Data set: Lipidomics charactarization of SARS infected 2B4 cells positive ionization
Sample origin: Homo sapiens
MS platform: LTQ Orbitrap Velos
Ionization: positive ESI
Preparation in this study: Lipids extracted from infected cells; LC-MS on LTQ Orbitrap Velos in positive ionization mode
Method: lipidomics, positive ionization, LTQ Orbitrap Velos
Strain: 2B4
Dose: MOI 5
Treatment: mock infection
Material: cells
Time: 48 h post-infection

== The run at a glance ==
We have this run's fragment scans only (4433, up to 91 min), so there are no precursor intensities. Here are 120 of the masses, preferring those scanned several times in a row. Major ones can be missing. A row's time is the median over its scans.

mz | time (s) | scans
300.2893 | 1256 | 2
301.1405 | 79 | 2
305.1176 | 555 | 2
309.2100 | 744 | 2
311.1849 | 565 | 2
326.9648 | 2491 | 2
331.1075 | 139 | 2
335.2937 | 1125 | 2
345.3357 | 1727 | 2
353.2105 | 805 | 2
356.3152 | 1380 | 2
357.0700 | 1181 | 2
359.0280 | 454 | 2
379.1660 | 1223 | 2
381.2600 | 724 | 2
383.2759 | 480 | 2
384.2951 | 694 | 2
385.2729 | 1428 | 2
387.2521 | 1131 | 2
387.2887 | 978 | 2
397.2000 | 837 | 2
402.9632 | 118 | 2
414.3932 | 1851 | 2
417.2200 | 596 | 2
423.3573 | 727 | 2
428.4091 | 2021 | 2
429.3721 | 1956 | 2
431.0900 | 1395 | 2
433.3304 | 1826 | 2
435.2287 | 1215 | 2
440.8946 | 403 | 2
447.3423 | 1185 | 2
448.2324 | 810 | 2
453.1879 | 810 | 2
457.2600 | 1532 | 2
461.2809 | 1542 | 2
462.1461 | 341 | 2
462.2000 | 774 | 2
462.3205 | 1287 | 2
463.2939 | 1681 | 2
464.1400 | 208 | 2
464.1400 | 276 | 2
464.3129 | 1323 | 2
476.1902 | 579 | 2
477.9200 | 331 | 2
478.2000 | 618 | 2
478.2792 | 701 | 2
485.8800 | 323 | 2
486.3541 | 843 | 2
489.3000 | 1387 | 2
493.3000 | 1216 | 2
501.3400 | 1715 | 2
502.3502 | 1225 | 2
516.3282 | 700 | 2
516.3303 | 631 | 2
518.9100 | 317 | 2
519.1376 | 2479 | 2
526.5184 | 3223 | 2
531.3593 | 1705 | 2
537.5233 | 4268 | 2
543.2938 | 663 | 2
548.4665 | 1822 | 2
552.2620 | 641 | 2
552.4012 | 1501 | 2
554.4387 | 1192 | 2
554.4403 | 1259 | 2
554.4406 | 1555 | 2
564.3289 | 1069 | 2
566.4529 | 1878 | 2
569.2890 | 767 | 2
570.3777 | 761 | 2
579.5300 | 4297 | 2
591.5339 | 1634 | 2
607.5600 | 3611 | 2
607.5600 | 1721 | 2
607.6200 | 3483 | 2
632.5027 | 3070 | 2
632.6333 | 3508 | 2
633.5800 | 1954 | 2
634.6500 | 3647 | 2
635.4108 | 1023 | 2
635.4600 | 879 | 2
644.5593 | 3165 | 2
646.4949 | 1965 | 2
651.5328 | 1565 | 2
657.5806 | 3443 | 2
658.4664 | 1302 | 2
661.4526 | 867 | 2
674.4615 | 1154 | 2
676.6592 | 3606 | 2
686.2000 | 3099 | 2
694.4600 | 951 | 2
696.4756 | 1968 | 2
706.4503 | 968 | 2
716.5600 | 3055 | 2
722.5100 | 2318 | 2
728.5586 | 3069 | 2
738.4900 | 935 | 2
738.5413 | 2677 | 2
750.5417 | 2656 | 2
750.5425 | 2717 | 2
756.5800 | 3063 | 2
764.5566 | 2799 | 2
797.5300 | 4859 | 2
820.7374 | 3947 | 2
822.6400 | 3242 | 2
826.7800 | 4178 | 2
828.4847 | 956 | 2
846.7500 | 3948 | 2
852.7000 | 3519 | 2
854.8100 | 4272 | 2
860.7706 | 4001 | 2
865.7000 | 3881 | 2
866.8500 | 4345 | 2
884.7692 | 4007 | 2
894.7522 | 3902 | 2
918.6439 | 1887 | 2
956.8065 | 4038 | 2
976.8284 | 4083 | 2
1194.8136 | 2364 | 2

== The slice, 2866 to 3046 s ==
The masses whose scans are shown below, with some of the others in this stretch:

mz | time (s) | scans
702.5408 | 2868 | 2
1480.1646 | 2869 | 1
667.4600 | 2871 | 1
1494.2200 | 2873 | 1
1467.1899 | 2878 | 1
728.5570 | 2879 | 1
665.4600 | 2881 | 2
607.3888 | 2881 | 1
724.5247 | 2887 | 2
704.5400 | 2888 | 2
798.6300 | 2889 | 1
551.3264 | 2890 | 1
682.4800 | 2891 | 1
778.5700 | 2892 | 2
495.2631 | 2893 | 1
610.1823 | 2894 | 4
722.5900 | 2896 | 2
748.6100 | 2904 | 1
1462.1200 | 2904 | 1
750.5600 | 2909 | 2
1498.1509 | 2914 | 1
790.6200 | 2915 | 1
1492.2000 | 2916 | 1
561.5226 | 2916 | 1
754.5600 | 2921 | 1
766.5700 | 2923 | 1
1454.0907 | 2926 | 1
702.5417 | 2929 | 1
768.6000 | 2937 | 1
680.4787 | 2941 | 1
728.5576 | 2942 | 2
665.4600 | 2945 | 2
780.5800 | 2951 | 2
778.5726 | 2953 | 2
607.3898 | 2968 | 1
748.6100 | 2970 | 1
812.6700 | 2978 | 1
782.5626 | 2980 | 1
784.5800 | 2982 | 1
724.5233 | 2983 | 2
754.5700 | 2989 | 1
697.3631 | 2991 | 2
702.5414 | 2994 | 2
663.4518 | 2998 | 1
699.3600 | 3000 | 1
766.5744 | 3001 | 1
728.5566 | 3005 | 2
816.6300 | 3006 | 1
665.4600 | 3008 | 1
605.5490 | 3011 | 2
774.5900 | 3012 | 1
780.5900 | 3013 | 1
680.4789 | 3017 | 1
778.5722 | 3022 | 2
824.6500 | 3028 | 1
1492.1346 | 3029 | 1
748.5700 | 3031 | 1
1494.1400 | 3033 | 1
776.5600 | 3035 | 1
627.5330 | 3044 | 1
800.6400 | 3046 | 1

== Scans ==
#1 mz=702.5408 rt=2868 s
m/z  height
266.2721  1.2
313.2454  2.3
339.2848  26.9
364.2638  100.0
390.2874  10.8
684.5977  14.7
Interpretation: Ion formula probably C39H77NO7P+. Likely class: Glycerophospholipids.
Peaks: 364.2638 C25H34NO+

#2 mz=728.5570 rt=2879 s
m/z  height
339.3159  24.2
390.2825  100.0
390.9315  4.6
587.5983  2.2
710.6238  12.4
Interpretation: Composition C41H79NO7P+; not identified further. A better scan would help confirm this.

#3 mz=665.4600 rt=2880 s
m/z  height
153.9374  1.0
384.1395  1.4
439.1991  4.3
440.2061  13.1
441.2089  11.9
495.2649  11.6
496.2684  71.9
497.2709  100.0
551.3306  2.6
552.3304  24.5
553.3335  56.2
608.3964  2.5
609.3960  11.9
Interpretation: Ion formula probably C42H64O4P+. The selected precursor is its M+2 isotope peak.

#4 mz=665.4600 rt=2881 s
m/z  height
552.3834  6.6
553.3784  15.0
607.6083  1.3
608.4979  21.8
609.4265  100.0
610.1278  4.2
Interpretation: Ion formula probably C42H64O4P+. The selected precursor is its M+2 isotope peak.

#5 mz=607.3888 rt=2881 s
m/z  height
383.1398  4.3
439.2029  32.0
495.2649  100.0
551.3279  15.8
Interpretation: Likely formula C38H55O4P ([M+H]+, ion C38H56O4P+). Likely class: Organic phosphoric acids and derivatives.
Possible structures for C38H55O4P [M+H]+ (probability): 0.16 CC(C)(C)c1ccc(OP(=O)(Oc2ccc(C(C)(C)C)cc2C(C)(C)C)Oc2ccc(C(C)(C)C)cc2C(C)(C)C)cc1 (in silico); 0.04 (2-tert-butylphenyl) bis(2,4-ditert-butylphenyl) phosphate, CC(C)(C)c1ccc(OP(=O)(Oc2ccccc2C(C)(C)C)Oc2ccc(C(C)(C)C)cc2C(C)(C)C)c(C(C)(C)C)c1; 0.80 other
Peaks: 383.1398 C22H24O4P+; 439.2029 C26H32O4P+ (loss of C12H24); 495.2649 C30H40O4P+ (loss of C8H16); 551.3279 C34H48O4P+ (loss of C4H8)

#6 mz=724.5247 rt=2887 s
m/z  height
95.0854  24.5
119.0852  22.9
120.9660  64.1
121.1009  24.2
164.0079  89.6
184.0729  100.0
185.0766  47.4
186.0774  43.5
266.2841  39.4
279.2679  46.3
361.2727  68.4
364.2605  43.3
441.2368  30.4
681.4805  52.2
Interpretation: Ion formula probably C41H75NO7P+. Likely class: Glycerophospholipids.
Peaks: 95.0854 C7H11+; 119.0852 C9H11+; 121.1009 C9H13+; 184.0729 C5H15NO4P+; 266.2841 C18H36N+; 279.2679 C19H35O+; 361.2727 C23H37O3+; 364.2605 C18H39NO4P+

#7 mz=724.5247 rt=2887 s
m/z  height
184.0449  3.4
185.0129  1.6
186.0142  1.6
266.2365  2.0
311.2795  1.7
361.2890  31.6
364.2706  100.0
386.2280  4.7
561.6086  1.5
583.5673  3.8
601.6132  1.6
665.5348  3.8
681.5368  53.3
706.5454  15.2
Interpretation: Ion formula probably C41H75NO7P+. A better scan would help confirm this.

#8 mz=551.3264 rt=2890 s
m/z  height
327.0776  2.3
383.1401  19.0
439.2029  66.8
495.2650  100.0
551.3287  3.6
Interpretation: Likely formula C34H47O4P ([M+H]+, ion C34H48O4P+).
Possible structures for C34H47O4P [M+H]+ (probability): 0.14 bis(2,4-ditert-butylphenyl) phenyl phosphate, CC(C)(C)c1ccc(OP(=O)(Oc2ccccc2)Oc2ccc(C(C)(C)C)cc2C(C)(C)C)c(C(C)(C)C)c1; 0.03 CC(C)(C)c1ccc(OP(=O)(Oc2ccc(C(C)(C)C)cc2)Oc2ccc(C(C)(C)C)cc2C(C)(C)C)cc1 (in silico); 0.83 other
Peaks: 383.1401 C22H24O4P+ (loss of C12H24); 439.2029 C26H32O4P+ (loss of C8H16); 495.2650 C30H40O4P+ (loss of C4H8); 551.3287 C34H48O4P+ (precursor)

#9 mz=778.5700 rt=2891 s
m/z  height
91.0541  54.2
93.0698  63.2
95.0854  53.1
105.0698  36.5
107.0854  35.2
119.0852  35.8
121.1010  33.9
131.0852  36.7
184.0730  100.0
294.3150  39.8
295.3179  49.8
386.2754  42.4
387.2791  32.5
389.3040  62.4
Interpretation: Ion formula probably C45H81NO7P+. A better scan would help confirm this.
Peaks: 91.0541 C7H7+; 93.0698 C7H9+; 95.0854 C7H11+; 105.0698 C8H9+; 107.0854 C8H11+; 119.0852 C9H11+; 121.1010 C9H13+; 131.0852 C10H11+; 184.0730 C5H15NO4P+; 294.3150 C20H40N+; 389.3040 C25H41O3+

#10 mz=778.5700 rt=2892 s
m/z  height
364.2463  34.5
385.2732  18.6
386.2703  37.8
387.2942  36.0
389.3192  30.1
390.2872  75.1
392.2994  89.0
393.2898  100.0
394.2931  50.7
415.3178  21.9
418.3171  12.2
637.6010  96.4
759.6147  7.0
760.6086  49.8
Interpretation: Ion formula probably C45H81NO7P+. A better scan would help confirm this.

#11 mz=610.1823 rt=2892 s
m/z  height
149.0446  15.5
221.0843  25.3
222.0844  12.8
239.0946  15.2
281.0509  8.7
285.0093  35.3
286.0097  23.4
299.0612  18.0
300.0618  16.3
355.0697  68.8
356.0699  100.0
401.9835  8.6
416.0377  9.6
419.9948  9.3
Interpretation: Likely siloxane background ion.

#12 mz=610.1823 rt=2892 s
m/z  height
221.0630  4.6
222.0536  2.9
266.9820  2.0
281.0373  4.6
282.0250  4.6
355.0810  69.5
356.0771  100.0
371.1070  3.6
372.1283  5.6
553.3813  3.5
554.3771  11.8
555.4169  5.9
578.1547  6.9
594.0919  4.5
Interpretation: Likely siloxane background ion. A better scan would help confirm this.

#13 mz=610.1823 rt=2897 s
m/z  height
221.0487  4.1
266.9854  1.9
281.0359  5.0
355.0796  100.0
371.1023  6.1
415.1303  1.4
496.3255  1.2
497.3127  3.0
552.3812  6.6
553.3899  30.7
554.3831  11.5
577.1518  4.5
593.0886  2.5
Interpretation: Likely siloxane background ion. A better scan would help confirm this.

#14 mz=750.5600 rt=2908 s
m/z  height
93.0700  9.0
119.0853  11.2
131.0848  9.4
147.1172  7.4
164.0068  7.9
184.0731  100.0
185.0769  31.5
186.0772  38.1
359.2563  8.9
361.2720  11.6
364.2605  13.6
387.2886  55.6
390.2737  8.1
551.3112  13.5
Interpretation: Low-mass fragments fit 147.1172 C11H15+, 131.0848 C10H11+, 119.0853 C9H11+, 93.0700 C7H9+.

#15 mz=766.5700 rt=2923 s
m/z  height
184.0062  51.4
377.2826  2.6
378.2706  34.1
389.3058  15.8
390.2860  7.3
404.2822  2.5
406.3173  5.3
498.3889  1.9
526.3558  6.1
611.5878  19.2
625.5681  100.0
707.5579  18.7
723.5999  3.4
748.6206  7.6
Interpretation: Ion formula probably C44H81NO7P+.
Peaks: 389.3058 C25H41O3+; 625.5681 C39H78O3P+ (loss of C5H3NO4); 707.5579 C42H78NO5P+•

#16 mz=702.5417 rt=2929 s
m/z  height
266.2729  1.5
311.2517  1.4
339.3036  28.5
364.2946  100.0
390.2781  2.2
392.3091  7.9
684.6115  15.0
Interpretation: Ion formula probably C39H77NO7P+. A better scan would help confirm this.

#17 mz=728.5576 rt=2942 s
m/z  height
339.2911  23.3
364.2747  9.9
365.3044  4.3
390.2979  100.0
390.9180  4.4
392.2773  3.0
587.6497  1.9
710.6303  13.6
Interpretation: Ion formula probably C41H79NO7P+. A better scan would help confirm this.

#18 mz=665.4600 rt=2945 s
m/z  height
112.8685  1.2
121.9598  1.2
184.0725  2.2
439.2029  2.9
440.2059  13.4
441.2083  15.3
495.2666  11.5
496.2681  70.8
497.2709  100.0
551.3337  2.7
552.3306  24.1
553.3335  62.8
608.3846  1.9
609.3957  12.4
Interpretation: Ion formula probably C42H64O4P+. The selected precursor is its M+2 isotope peak.

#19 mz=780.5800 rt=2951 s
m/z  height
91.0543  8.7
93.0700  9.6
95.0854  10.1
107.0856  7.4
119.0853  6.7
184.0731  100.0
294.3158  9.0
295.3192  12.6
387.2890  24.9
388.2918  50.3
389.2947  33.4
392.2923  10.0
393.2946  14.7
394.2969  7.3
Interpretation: Low-mass fragments fit 119.0853 C9H11+, 107.0856 C8H11+, 95.0854 C7H11+, 93.0700 C7H9+, 91.0543 C7H7+.

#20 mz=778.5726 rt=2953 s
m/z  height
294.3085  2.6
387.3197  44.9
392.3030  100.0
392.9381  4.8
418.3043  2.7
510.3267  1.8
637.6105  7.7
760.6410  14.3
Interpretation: Composition C45H81NO7P+; not identified further. Likely class: Glycerophospholipids. A better scan would help confirm this.

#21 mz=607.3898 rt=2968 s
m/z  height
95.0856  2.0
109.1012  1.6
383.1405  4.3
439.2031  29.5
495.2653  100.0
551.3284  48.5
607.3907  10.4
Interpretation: Likely formula C38H55O4P ([M+H]+, ion C38H56O4P+). Likely class: Organic phosphoric acids and derivatives.
Possible structures for C38H55O4P [M+H]+ (probability): 0.16 CC(C)(C)c1ccc(OP(=O)(Oc2ccc(C(C)(C)C)cc2C(C)(C)C)Oc2ccc(C(C)(C)C)cc2C(C)(C)C)cc1 (in silico); 0.04 (2-tert-butylphenyl) bis(2,4-ditert-butylphenyl) phosphate, CC(C)(C)c1ccc(OP(=O)(Oc2ccccc2C(C)(C)C)Oc2ccc(C(C)(C)C)cc2C(C)(C)C)c(C(C)(C)C)c1; 0.80 other
Peaks: 383.1405 C22H24O4P+; 439.2031 C26H32O4P+ (loss of C12H24); 495.2653 C30H40O4P+ (loss of C8H16); 551.3284 C34H48O4P+ (loss of C4H8); 607.3907 C38H56O4P+ (precursor)

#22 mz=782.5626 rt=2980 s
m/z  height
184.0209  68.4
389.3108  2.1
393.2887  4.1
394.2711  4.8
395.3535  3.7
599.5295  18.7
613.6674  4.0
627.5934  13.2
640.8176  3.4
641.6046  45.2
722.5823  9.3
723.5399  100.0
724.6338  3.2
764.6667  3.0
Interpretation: Ion formula probably C42H82NNaO8P+. A better scan would help confirm this.

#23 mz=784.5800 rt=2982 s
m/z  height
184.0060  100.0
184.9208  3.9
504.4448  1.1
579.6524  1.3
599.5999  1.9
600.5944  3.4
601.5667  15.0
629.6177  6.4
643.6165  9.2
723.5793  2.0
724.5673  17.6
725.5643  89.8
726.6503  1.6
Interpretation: Ion formula probably C44H83NO8P+. A better scan would help confirm this.

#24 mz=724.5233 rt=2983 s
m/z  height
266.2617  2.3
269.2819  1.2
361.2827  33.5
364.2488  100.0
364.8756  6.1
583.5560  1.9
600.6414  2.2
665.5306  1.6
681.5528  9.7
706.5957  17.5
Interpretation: Composition C41H75NO7P+; not identified further. Likely class: Glycerophospholipids. A better scan would help confirm this.
Peaks: 364.2488 C21H34NO4+

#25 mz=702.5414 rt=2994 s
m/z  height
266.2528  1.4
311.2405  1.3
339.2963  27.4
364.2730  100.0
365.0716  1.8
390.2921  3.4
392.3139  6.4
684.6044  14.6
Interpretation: Ion formula probably C39H77NO7P+. Likely class: Glycerophospholipids.

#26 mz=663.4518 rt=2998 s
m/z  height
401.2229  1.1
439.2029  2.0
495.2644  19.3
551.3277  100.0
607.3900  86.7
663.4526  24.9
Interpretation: Tentatively Tris(2,4-di-tert-butylphenyl)phosphate, CC(C)(C)c1ccc(OP(=O)(Oc2ccc(C(C)(C)C)cc2C(C)(C)C)Oc2ccc(C(C)(C)C)cc2C(C)(C)C)c(C(C)(C)C)c1 (C42H63O4P, [M+H]+). Likely class: Organic phosphoric acids and derivatives.
Possible structures for C42H63O4P [M+H]+ (probability): 0.50 Tris(2,4-di-tert-butylphenyl)phosphate, CC(C)(C)c1ccc(OP(=O)(Oc2ccc(C(C)(C)C)cc2C(C)(C)C)Oc2ccc(C(C)(C)C)cc2C(C)(C)C)c(C(C)(C)C)c1; 0.50 other
Peaks: 495.2644 C30H40O4P+ (loss of C12H24); 551.3277 C34H48O4P+ (loss of C8H16); 607.3900 C38H56O4P+ (loss of C4H8); 663.4526 C42H64O4P+ (precursor)

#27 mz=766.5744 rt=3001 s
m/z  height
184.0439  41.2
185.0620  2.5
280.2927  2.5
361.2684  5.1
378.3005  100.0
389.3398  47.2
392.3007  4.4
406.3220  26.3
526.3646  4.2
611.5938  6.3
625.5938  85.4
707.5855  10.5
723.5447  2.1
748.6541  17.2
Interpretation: Ion formula probably C44H81NO7P+. A better scan would help confirm this.
Peaks: 378.3005 C23H40NO3+; 389.3398 C26H45O2+; 526.3646 C29H53NO5P+

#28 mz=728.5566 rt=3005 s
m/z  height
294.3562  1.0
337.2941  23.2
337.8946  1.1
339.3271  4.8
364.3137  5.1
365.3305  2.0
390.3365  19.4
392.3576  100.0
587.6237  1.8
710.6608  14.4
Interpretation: Ion formula probably C41H79NO7P+. A better scan would help confirm this.
Peaks: 390.3365 C25H44NO2+

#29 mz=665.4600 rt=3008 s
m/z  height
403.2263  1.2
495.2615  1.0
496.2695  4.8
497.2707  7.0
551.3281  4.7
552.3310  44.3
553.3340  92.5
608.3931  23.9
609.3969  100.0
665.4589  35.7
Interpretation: Ion formula probably C42H64O4P+. The selected precursor is its M+2 isotope peak.

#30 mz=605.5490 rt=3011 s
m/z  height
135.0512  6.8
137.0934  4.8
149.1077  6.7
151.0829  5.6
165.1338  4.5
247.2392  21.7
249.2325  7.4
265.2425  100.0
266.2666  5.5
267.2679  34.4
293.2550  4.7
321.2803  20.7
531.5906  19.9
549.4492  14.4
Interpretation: Ion formula probably C39H73O4+.

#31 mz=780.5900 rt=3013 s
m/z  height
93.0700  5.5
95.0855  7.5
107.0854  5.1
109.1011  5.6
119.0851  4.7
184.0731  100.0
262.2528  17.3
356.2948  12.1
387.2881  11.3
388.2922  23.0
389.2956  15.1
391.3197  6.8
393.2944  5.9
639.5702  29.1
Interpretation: Ion formula probably C45H83NO7P+.
Peaks: 93.0700 C7H9+; 95.0855 C7H11+; 107.0854 C8H11+; 109.1011 C8H13+; 119.0851 C9H11+; 184.0731 C5H15NO4P+; 262.2528 C18H32N+; 356.2948 C24H38NO+; 387.2881 C25H39O3+; 391.3197 C25H43O3+; 639.5702 C43H75O3+ (loss of C2H8NO4P)

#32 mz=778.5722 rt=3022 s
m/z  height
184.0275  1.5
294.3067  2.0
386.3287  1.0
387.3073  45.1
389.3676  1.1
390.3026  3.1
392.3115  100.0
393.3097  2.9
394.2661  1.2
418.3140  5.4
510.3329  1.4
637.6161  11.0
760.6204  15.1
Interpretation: Composition C45H81NO7P+; not identified further. A better scan would help confirm this.

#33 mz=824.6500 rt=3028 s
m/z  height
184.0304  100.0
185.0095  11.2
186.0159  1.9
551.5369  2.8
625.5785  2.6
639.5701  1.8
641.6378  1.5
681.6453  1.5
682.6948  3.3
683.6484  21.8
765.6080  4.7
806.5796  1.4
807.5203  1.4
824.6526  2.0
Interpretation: Ion formula probably C48H91NO7P+. A better scan would help confirm this.

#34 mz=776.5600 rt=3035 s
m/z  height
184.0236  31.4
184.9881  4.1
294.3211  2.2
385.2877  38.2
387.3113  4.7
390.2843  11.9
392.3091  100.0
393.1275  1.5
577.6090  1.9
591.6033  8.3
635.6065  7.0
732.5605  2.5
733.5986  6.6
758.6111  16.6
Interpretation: Ion formula probably C45H79NO7P+. A better scan would help confirm this.

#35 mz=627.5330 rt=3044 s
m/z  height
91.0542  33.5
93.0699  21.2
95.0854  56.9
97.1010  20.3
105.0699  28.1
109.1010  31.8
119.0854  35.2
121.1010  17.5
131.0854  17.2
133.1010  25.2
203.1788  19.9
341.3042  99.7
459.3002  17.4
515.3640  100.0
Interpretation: Composition C41H71O4+; not identified further. Likely class: Glycerolipids.
Peaks: 91.0542 C7H7+; 93.0699 C7H9+; 95.0854 C7H11+; 97.1010 C7H13+; 105.0699 C8H9+; 109.1010 C8H13+; 119.0854 C9H11+; 121.1010 C9H13+; 131.0854 C10H11+; 133.1010 C10H13+; 203.1788 C15H23+; 341.3042 C21H41O3+

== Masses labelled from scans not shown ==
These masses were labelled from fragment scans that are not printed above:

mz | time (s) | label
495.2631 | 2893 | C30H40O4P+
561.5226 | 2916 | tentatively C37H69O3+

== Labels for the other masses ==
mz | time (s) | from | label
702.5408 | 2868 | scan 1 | tentatively C39H77NO7P+
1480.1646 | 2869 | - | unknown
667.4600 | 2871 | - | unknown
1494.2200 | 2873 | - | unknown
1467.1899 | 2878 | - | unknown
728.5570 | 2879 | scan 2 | probably C41H79NO7P+
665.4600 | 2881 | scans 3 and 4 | perhaps an isotope peak of C42H64O4P+
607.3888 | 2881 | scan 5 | probably C38H55O4P [M+H]+
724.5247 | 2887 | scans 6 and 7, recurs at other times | tentatively C41H75NO7P+ (perhaps background, or a peak's tail)
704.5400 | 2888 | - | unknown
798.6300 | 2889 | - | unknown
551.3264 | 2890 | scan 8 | probably C34H47O4P [M+H]+
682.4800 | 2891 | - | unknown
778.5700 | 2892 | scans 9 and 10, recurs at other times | tentatively C45H81NO7P+ (perhaps background, or a peak's tail)
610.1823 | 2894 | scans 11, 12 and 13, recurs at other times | probably a siloxane background ion (perhaps background, or a peak's tail)
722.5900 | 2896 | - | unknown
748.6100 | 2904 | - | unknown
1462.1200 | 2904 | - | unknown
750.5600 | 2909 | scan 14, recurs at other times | unknown (perhaps background, or a peak's tail)
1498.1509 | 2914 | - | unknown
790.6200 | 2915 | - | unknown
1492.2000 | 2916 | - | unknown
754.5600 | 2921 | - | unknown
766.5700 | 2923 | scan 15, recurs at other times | tentatively C44H81NO7P+ (perhaps background, or a peak's tail)
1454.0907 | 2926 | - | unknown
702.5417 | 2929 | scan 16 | tentatively C39H77NO7P+
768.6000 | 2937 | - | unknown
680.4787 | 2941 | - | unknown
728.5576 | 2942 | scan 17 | tentatively C41H79NO7P+
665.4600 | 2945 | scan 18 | perhaps an isotope peak of C42H64O4P+
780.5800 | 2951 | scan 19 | unknown
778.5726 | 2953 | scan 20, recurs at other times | probably C45H81NO7P+ (perhaps background, or a peak's tail)
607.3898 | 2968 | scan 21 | probably C38H55O4P [M+H]+
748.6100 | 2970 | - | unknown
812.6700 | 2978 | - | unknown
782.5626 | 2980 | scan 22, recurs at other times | tentatively C42H82NNaO8P+ (perhaps background, or a peak's tail)
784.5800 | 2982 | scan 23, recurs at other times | tentatively C44H83NO8P+ (perhaps background, or a peak's tail)
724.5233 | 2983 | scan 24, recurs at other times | probably C41H75NO7P+ (perhaps background, or a peak's tail)
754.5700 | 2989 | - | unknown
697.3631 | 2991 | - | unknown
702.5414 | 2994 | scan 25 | tentatively C39H77NO7P+
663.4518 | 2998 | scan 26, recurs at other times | tentatively Tris(2,4-di-tert-butylphenyl)phosphate, C42H63O4P [M+H]+, usually a lab contaminant (perhaps background, or a peak's tail)
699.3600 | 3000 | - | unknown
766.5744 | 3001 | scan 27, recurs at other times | tentatively C44H81NO7P+ (perhaps background, or a peak's tail)
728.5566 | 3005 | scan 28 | tentatively C41H79NO7P+
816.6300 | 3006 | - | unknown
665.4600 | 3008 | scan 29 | perhaps an isotope peak of C42H64O4P+
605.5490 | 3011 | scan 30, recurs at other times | tentatively C39H73O4+ (perhaps background, or a peak's tail)
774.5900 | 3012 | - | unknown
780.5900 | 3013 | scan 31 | tentatively C45H83NO7P+
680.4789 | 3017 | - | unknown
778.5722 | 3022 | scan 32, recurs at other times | probably C45H81NO7P+ (perhaps background, or a peak's tail)
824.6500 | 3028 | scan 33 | tentatively C48H91NO7P+
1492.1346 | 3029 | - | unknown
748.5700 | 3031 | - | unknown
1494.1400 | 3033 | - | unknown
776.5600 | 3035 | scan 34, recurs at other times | tentatively C45H79NO7P+ (perhaps background, or a peak's tail)
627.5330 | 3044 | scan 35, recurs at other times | C41H71O4+ (perhaps background, or a peak's tail)
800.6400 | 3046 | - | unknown